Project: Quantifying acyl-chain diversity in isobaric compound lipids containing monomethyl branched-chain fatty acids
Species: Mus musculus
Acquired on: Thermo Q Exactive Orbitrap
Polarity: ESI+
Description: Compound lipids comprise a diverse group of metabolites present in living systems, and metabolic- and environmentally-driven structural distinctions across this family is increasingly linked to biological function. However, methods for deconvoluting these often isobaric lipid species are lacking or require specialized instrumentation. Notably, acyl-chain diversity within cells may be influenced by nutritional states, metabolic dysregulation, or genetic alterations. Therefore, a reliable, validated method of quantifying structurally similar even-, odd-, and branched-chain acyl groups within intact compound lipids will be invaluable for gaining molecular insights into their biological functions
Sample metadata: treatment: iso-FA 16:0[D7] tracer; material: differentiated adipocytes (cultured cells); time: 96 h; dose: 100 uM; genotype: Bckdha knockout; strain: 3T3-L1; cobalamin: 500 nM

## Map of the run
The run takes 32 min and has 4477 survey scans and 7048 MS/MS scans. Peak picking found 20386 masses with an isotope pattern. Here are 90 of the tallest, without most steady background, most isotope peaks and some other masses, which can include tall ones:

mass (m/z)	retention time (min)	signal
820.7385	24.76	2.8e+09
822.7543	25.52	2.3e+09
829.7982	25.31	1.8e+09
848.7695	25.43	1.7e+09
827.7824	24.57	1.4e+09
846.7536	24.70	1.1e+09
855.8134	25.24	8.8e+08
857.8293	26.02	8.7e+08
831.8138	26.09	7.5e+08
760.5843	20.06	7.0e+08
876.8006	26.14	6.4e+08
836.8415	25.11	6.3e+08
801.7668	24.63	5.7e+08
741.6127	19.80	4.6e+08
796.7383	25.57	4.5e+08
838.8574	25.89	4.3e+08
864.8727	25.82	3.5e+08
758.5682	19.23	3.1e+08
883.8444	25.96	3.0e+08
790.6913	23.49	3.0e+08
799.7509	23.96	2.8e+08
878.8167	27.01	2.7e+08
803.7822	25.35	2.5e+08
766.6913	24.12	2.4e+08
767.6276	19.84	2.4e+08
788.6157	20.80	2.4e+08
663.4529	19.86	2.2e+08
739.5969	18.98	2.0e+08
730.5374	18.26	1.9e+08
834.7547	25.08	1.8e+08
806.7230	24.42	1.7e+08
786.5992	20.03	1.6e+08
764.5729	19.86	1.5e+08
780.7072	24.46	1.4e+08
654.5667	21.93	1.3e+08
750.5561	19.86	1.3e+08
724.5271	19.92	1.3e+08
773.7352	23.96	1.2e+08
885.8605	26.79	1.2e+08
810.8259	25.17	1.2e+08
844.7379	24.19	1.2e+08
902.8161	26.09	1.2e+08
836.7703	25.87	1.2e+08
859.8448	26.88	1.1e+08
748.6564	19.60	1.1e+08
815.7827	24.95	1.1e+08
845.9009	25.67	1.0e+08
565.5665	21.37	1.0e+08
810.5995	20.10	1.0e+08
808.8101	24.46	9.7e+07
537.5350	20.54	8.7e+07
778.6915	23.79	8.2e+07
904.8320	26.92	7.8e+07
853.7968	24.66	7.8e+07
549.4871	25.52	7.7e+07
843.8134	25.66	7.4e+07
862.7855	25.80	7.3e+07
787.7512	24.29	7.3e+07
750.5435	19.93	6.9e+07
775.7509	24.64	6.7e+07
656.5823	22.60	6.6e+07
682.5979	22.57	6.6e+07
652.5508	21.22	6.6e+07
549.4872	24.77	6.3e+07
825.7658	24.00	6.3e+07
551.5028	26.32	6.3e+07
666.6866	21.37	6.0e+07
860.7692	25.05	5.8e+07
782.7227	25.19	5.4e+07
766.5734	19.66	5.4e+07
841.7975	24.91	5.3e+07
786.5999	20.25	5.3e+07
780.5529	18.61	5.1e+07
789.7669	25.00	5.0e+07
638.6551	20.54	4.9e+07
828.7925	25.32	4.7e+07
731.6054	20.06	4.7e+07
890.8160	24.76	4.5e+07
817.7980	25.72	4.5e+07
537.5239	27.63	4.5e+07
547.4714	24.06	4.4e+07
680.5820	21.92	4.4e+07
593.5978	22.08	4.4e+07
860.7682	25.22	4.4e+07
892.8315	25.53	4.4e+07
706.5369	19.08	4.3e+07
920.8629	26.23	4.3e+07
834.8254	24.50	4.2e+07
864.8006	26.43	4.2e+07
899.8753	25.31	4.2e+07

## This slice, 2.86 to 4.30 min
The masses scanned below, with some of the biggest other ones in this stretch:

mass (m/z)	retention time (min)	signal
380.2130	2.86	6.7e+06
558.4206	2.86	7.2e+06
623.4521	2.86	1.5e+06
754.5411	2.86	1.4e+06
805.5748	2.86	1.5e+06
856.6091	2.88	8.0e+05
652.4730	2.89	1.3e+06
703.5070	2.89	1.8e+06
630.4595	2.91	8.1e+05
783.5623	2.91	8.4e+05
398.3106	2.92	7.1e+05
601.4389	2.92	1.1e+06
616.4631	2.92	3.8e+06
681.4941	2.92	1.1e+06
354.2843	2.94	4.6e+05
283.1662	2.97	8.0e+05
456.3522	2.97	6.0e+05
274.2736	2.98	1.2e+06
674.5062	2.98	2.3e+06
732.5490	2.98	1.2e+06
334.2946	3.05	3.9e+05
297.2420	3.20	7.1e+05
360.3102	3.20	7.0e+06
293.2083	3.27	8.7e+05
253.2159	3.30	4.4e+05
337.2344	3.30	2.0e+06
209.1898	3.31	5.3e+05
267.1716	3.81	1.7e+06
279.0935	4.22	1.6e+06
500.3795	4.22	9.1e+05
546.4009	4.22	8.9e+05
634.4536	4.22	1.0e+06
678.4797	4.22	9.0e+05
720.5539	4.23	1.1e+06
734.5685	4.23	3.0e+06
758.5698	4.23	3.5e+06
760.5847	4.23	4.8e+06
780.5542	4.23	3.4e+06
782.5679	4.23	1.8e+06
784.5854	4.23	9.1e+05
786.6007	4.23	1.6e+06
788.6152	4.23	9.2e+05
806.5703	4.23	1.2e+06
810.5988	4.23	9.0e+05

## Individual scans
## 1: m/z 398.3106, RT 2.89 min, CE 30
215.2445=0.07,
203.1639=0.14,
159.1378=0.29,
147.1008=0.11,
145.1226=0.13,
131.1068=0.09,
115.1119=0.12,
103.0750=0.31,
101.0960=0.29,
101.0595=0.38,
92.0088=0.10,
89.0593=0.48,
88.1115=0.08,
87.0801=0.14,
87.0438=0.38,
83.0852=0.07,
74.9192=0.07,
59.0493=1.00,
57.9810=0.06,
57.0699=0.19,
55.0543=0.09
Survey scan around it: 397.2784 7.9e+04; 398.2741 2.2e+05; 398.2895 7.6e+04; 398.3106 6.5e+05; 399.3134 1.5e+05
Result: C19H44NO7+; most likely C19H40O7 as [M+NH4]+. No structure assigned. Likely class: Organooxygen compounds.
Possible structures for C19H40O7 [M+NH4]+ (probability): CCCCOCCOCCOCCOCCOCCOCCOCCC (0.11) | none of these (0.89)
Peak formulas, by exact mass: m/z 55.0543 C4H7+ | m/z 57.0699 C4H9+ | m/z 59.0493 C3H7O+ | m/z 83.0852 C6H11+ | m/z 87.0438 C4H7O2+ | m/z 87.0801 C5H11O+ | m/z 89.0593 C4H9O2+ | m/z 101.0595 C5H9O2+ | m/z 101.0960 C6H13O+ | m/z 103.0750 C5H11O2+ | m/z 115.1119 C7H15O+ | m/z 131.1068 C7H15O2+ | m/z 145.1226 C8H17O2+ | m/z 147.1008 C7H15O3+ | m/z 159.1378 C9H19O2+ | m/z 203.1639 C11H23O3+

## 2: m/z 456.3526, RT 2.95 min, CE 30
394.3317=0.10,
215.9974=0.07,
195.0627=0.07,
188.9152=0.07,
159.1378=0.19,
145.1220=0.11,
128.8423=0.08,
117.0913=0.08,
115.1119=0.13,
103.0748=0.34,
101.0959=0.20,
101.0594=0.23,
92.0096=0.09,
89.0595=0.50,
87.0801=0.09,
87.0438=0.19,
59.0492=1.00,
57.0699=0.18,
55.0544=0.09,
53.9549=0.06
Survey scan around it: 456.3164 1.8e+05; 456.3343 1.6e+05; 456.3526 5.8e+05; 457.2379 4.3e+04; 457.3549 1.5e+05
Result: C22H50NO8+; most likely C22H46O8 as [M+NH4]+. No structure assigned.
Peak formulas, by exact mass: m/z 55.0544 C4H7+ | m/z 57.0699 C4H9+ | m/z 59.0492 C3H7O+ | m/z 87.0438 C4H7O2+ | m/z 87.0801 C5H11O+ | m/z 89.0595 C4H9O2+ | m/z 101.0594 C5H9O2+ | m/z 101.0959 C6H13O+ | m/z 103.0748 C5H11O2+ | m/z 115.1119 C7H15O+ | m/z 117.0913 C6H13O2+ | m/z 145.1220 C8H17O2+ | m/z 159.1378 C9H19O2+

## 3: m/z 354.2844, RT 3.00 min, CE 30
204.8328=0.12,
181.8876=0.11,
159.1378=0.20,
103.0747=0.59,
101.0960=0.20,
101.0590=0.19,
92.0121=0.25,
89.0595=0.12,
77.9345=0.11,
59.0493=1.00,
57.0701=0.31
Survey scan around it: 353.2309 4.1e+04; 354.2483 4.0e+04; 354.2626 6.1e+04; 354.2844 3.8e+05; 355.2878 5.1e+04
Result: C17H40NO6+; most likely C17H36O6 as [M+NH4]+. No structure assigned.
Peak formulas, by exact mass: m/z 57.0701 C4H9+ | m/z 59.0493 C3H7O+ | m/z 89.0595 C4H9O2+ | m/z 101.0590 C5H9O2+ | m/z 101.0960 C6H13O+ | m/z 103.0747 C5H11O2+ | m/z 159.1378 C9H19O2+

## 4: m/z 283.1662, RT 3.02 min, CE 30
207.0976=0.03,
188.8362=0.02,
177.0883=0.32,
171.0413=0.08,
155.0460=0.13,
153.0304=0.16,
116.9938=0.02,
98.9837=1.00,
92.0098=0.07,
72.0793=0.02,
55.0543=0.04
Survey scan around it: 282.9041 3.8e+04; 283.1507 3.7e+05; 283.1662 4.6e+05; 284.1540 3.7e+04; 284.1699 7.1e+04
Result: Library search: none. Formula candidates: C17H24NaO2+ 0.16. The spectrum may be mixed.

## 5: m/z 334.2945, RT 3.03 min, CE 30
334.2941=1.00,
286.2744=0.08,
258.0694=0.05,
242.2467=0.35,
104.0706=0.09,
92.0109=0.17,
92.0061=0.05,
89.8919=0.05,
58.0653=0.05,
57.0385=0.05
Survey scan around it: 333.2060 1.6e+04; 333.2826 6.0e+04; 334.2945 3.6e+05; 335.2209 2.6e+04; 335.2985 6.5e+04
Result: Ion formula C18H40NO4+; adduct and structure open.
Possible structures (probability): CCCCCCCCCCCC[N+](CO)(CCO)CC(O)CO as [M]+ (in silico) (0.10) | 3-[2,3-dihydroxypropyl(dodecyl)amino]propane-1,2-diol, CCCCCCCCCCCCN(CC(O)CO)CC(O)CO as [M+H]+ (0.08) | CCCCCCCCCCCC[N+](CO)(CO)CCOCCO as [M]+ (in silico) (0.03) | none of these (0.79)
Peak formulas, by exact mass: m/z 58.0653 C3H8N+ | m/z 104.0706 C4H10NO2+ | m/z 242.2467 C15H32NO+ | m/z 286.2744 C17H36NO2+ | m/z 334.2941 precursor

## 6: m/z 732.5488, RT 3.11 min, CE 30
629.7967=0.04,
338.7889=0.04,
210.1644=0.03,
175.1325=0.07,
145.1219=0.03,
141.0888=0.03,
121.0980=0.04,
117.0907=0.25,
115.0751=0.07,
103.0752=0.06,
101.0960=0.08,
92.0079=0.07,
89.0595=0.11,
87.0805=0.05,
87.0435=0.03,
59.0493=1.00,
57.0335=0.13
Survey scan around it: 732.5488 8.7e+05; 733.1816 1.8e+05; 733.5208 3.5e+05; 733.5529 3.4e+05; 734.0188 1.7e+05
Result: C36H74O13, seen as [M+NH4]+; assigned to PPG (12), CC(O)COC(C)COC(C)COC(C)COC(C)COC(C)COC(C)COC(C)COC(C)COC(C)COC(C)COC(C)CO.
Possible structures for C36H74O13 [M+NH4]+ (probability): PPG (12), CC(O)COC(C)COC(C)COC(C)COC(C)COC(C)COC(C)COC(C)COC(C)COC(C)COC(C)COC(C)CO (0.92) | none of these (0.08)
Peak formulas, by exact mass: m/z 57.0335 C3H5O+ | m/z 59.0493 C3H7O+ | m/z 87.0805 C5H11O+ | m/z 89.0595 C4H9O2+ (piece *COC(C)CO) | m/z 101.0960 C6H13O+ | m/z 103.0752 C5H11O2+ (piece *C(C)OCC(C)O) | m/z 115.0751 C6H11O2+ | m/z 117.0907 C6H13O2+ | m/z 175.1325 C9H19O3+

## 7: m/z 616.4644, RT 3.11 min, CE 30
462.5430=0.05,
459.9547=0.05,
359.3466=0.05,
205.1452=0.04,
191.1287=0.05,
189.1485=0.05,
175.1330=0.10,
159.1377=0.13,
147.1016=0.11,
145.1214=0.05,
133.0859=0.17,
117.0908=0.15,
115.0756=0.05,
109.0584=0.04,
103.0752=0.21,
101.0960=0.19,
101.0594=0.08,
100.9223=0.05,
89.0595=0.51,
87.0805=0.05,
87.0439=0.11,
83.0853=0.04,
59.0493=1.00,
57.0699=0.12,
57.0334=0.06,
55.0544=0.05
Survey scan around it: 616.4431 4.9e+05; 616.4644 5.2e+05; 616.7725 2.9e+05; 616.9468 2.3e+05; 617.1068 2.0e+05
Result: [M+NH4]+ of C30H62O11; a weak lead is CCCCCCCCCCOCCOCCOCCOCCOCCOCCOCCOCCOCCOCCO or something close to it. Likely class: Organooxygen compounds. The spectrum may be mixed.
Peak formulas, by exact mass: m/z 55.0544 C4H7+ | m/z 57.0334 C3H5O+ | m/z 57.0699 C4H9+ | m/z 59.0493 C3H7O+ | m/z 87.0439 C4H7O2+ | m/z 87.0805 C5H11O+ | m/z 89.0595 C4H9O2+ | m/z 101.0594 C5H9O2+ | m/z 101.0960 C6H13O+ | m/z 103.0752 C5H11O2+ | m/z 115.0756 C6H11O2+ | m/z 117.0908 C6H13O2+ | m/z 133.0859 C6H13O3+ | m/z 145.1214 C8H17O2+ | m/z 147.1016 C7H15O3+ | m/z 159.1377 C9H19O2+ | m/z 175.1330 C9H19O3+ | m/z 189.1485 C10H21O3+

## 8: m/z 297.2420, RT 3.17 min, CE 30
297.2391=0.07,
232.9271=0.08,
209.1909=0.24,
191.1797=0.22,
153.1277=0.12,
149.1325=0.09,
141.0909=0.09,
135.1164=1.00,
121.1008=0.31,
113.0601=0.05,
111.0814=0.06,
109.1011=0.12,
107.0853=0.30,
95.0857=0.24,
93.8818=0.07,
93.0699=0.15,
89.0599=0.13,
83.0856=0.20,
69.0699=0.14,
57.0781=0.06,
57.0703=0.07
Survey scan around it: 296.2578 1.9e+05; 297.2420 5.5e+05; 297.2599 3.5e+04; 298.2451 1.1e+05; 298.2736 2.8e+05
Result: Ion formula C18H33O3+; adduct and structure open.
Peak formulas, by exact mass: m/z 57.0703 C4H9+ | m/z 69.0699 C5H9+ | m/z 83.0856 C6H11+ | m/z 93.0699 C7H9+ | m/z 95.0857 C7H11+ | m/z 107.0853 C8H11+ | m/z 109.1011 C8H13+ | m/z 113.0601 C6H9O2+ | m/z 121.1008 C9H13+ | m/z 135.1164 C10H15+ | m/z 141.0909 C8H13O2+ | m/z 149.1325 C11H17+ | m/z 153.1277 C10H17O+ | m/z 191.1797 C14H23+ | m/z 297.2391 precursor

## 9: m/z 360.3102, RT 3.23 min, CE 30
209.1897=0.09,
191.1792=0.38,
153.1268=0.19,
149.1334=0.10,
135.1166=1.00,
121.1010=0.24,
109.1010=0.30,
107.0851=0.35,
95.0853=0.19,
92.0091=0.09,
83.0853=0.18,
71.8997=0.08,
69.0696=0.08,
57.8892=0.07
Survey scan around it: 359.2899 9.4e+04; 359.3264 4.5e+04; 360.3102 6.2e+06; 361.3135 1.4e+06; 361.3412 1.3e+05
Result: Tentative composition C20H42NO4+.
Peak formulas, by exact mass: m/z 69.0696 C5H9+ | m/z 83.0853 C6H11+ | m/z 95.0853 C7H11+ | m/z 107.0851 C8H11+ | m/z 109.1010 C8H13+ | m/z 121.1010 C9H13+ | m/z 135.1166 C10H15+ | m/z 153.1268 C10H17O+ | m/z 191.1792 C14H23+

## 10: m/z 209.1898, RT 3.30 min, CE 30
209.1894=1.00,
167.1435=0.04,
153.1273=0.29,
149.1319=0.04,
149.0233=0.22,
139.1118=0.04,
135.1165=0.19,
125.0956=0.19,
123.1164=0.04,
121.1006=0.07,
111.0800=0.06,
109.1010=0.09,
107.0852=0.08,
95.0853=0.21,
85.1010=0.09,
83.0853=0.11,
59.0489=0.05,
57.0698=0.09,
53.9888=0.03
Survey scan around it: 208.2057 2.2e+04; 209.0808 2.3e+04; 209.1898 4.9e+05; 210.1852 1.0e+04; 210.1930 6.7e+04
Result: C14H25O+; most likely C14H24O as [M+H]+. No structure assigned.
Peak formulas, by exact mass: m/z 57.0698 C4H9+ | m/z 59.0489 C3H7O+ | m/z 83.0853 C6H11+ | m/z 85.1010 C6H13+ | m/z 95.0853 C7H11+ | m/z 107.0852 C8H11+ | m/z 109.1010 C8H13+ | m/z 111.0800 C7H11O+ | m/z 121.1006 C9H13+ | m/z 123.1164 C9H15+ | m/z 125.0956 C8H13O+ | m/z 135.1165 C10H15+ | m/z 139.1118 C9H15O+ | m/z 149.1319 C11H17+ | m/z 153.1273 C10H17O+ | m/z 167.1435 C11H19O+ | m/z 209.1894 precursor

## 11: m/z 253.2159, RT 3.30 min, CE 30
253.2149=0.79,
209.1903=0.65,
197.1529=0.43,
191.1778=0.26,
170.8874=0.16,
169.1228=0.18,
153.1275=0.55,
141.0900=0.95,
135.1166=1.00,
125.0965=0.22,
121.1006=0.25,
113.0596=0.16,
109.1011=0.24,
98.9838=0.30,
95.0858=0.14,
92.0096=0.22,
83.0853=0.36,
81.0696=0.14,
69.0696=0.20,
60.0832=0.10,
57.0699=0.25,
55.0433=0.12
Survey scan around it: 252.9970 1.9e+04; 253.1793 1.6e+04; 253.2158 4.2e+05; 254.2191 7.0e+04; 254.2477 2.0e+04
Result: Ion formula C16H29O2+; adduct and structure open.
Peak formulas, by exact mass: m/z 57.0699 C4H9+ | m/z 69.0696 C5H9+ | m/z 81.0696 C6H9+ | m/z 83.0853 C6H11+ | m/z 95.0858 C7H11+ | m/z 109.1011 C8H13+ | m/z 113.0596 C6H9O2+ | m/z 121.1006 C9H13+ | m/z 125.0965 C8H13O+ | m/z 135.1166 C10H15+ | m/z 141.0900 C8H13O2+ | m/z 153.1275 C10H17O+ | m/z 169.1228 C10H17O2+ | m/z 197.1529 C12H21O2+ | m/z 209.1903 C14H25O+ | m/z 253.2149 precursor

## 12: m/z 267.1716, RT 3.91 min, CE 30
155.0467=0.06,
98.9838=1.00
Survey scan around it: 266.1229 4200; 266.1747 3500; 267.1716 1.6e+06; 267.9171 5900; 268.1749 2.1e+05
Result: C12H27O4P, seen as [M+H]+; assigned to Tributyl phosphate, CCCCOP(=O)(OCCCC)OCCCC.
Possible structures for C12H27O4P [M+H]+ (probability): Tributyl phosphate, CCCCOP(=O)(OCCCC)OCCCC (0.91) | none of these (0.09)
Peak formulas, by exact mass: m/z 98.9838 H4O4P+ | m/z 155.0467 C4H12O4P+

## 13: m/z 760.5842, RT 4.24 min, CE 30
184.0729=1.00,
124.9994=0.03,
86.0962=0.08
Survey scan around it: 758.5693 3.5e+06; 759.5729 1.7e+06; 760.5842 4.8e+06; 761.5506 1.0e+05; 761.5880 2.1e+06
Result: phosphatidylcholine; PC 34:1; C42H82NO8P; [M+H]+.
Peak formulas, by exact mass: m/z 86.0962 C5H12N+ | m/z 184.0729 C5H15NO4P+

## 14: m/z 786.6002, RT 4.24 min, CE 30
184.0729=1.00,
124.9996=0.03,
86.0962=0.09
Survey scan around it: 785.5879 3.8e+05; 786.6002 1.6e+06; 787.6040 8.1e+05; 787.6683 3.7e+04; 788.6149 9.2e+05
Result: PC 36:2, C44H84NO8P, [M+H]+; phosphatidylcholine by its class-specific fragments.
Peak formulas, by exact mass: m/z 86.0962 C5H12N+ | m/z 184.0729 C5H15NO4P+

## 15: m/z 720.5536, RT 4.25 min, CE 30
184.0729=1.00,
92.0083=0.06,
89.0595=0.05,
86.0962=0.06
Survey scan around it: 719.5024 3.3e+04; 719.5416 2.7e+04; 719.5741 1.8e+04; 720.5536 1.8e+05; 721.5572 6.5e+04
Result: phosphatidylcholine; PC 31:0; C39H78NO8P; [M+H]+. Sum composition; the individual chains are not resolved.
Peak formulas, by exact mass: m/z 86.0962 C5H12N+ | m/z 184.0729 C5H15NO4P+

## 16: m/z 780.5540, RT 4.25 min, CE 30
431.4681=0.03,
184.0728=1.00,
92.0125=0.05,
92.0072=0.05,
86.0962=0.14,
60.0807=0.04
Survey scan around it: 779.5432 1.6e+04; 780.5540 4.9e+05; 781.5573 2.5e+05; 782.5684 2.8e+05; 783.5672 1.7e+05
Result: C44H79NO8P+; most likely C44H78NO8P as [M+H]+. No structure assigned.
Peak formulas, by exact mass: m/z 86.0962 C5H12N+ | m/z 184.0728 C5H15NO4P+

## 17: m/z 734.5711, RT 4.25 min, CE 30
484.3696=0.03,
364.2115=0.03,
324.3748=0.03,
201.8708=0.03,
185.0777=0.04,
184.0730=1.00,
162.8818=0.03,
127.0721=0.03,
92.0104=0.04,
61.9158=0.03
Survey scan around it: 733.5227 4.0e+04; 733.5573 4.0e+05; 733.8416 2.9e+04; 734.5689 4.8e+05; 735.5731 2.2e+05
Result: Lipid: PC 32:0 (C40H80NO8P, [M+H]+).
Peak formulas, by exact mass: m/z 184.0730 C5H15NO4P+

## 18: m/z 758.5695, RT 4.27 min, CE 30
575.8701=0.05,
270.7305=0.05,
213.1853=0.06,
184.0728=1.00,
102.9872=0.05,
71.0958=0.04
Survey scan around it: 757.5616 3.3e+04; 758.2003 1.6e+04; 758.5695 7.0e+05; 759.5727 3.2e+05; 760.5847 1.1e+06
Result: Lipid: PC 34:2 (C42H80NO8P, [M+H]+).
Peak formulas, by exact mass: m/z 184.0728 C5H15NO4P+ | m/z 213.1853 C13H25O2+

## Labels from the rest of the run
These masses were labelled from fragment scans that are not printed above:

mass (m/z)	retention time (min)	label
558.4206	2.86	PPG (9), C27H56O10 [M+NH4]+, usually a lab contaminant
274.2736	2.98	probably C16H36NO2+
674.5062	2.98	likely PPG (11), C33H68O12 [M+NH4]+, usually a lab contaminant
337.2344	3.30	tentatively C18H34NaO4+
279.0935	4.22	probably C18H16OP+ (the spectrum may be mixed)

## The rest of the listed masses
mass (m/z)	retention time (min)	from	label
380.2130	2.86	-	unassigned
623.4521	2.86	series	probably an ethoxylated polymer, in a series with steps of C2H4O
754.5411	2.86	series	probably an ethoxylated polymer, in a series with steps of C2H4O
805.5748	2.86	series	probably an ethoxylated polymer, in a series with steps of C2H4O
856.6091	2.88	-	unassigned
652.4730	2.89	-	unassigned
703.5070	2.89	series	probably an ethoxylated polymer, in a series with steps of C2H4O
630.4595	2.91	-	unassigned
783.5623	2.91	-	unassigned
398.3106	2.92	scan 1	probably C19H40O7 [M+NH4]+
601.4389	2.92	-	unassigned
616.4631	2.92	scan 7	tentatively CCCCCCCCCCOCCOCCOCCOCCOCCOCCOCCOCCOCCOCCO or an isomer, C30H62O11 [M+NH4]+ (the spectrum may be mixed), usually a lab contaminant
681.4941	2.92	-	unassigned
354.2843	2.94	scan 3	probably C17H36O6 [M+NH4]+
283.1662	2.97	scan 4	unassigned
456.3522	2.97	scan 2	probably C22H46O8 [M+NH4]+
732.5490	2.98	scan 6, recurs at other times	PPG (12), C36H74O13 [M+NH4]+, usually a lab contaminant (perhaps background, or a peak's tail)
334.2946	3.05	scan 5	C18H40NO4+
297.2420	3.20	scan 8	C18H33O3+
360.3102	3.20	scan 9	tentatively C20H42NO4+
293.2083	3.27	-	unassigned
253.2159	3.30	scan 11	C16H29O2+
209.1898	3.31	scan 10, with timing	C14H25O+, probably an in-source fragment of the molecule that gives 253.2159 (C16H29O2+)
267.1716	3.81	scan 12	Tributyl phosphate, C12H27O4P [M+H]+, usually a lab contaminant
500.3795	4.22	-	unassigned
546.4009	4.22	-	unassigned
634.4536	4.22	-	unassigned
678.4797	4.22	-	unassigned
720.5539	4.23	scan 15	PC 31:0, C39H78NO8P [M+H]+
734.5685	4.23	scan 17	PC 32:0, C40H80NO8P [M+H]+
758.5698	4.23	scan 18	PC 34:2, C42H80NO8P [M+H]+
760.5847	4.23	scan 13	PC 34:1, C42H82NO8P [M+H]+
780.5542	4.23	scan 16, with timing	probably C44H78NO8P [M+H]+, though it may just be [M+Na]+ of the molecule that gives 758.5698 (PC 34:2)
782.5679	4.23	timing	probably [M+Na]+ of the molecule that gives 760.5847 (PC 34:1)
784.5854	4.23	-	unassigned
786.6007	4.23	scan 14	PC 36:2, C44H84NO8P [M+H]+
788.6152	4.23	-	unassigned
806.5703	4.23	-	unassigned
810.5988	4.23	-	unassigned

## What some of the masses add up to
- At 4.23 min, 2 masses probably come from one molecule, PC 34:1 (C42H82NO8P): 760.5847 [M+H]+ and 782.5679 [M+Na]+.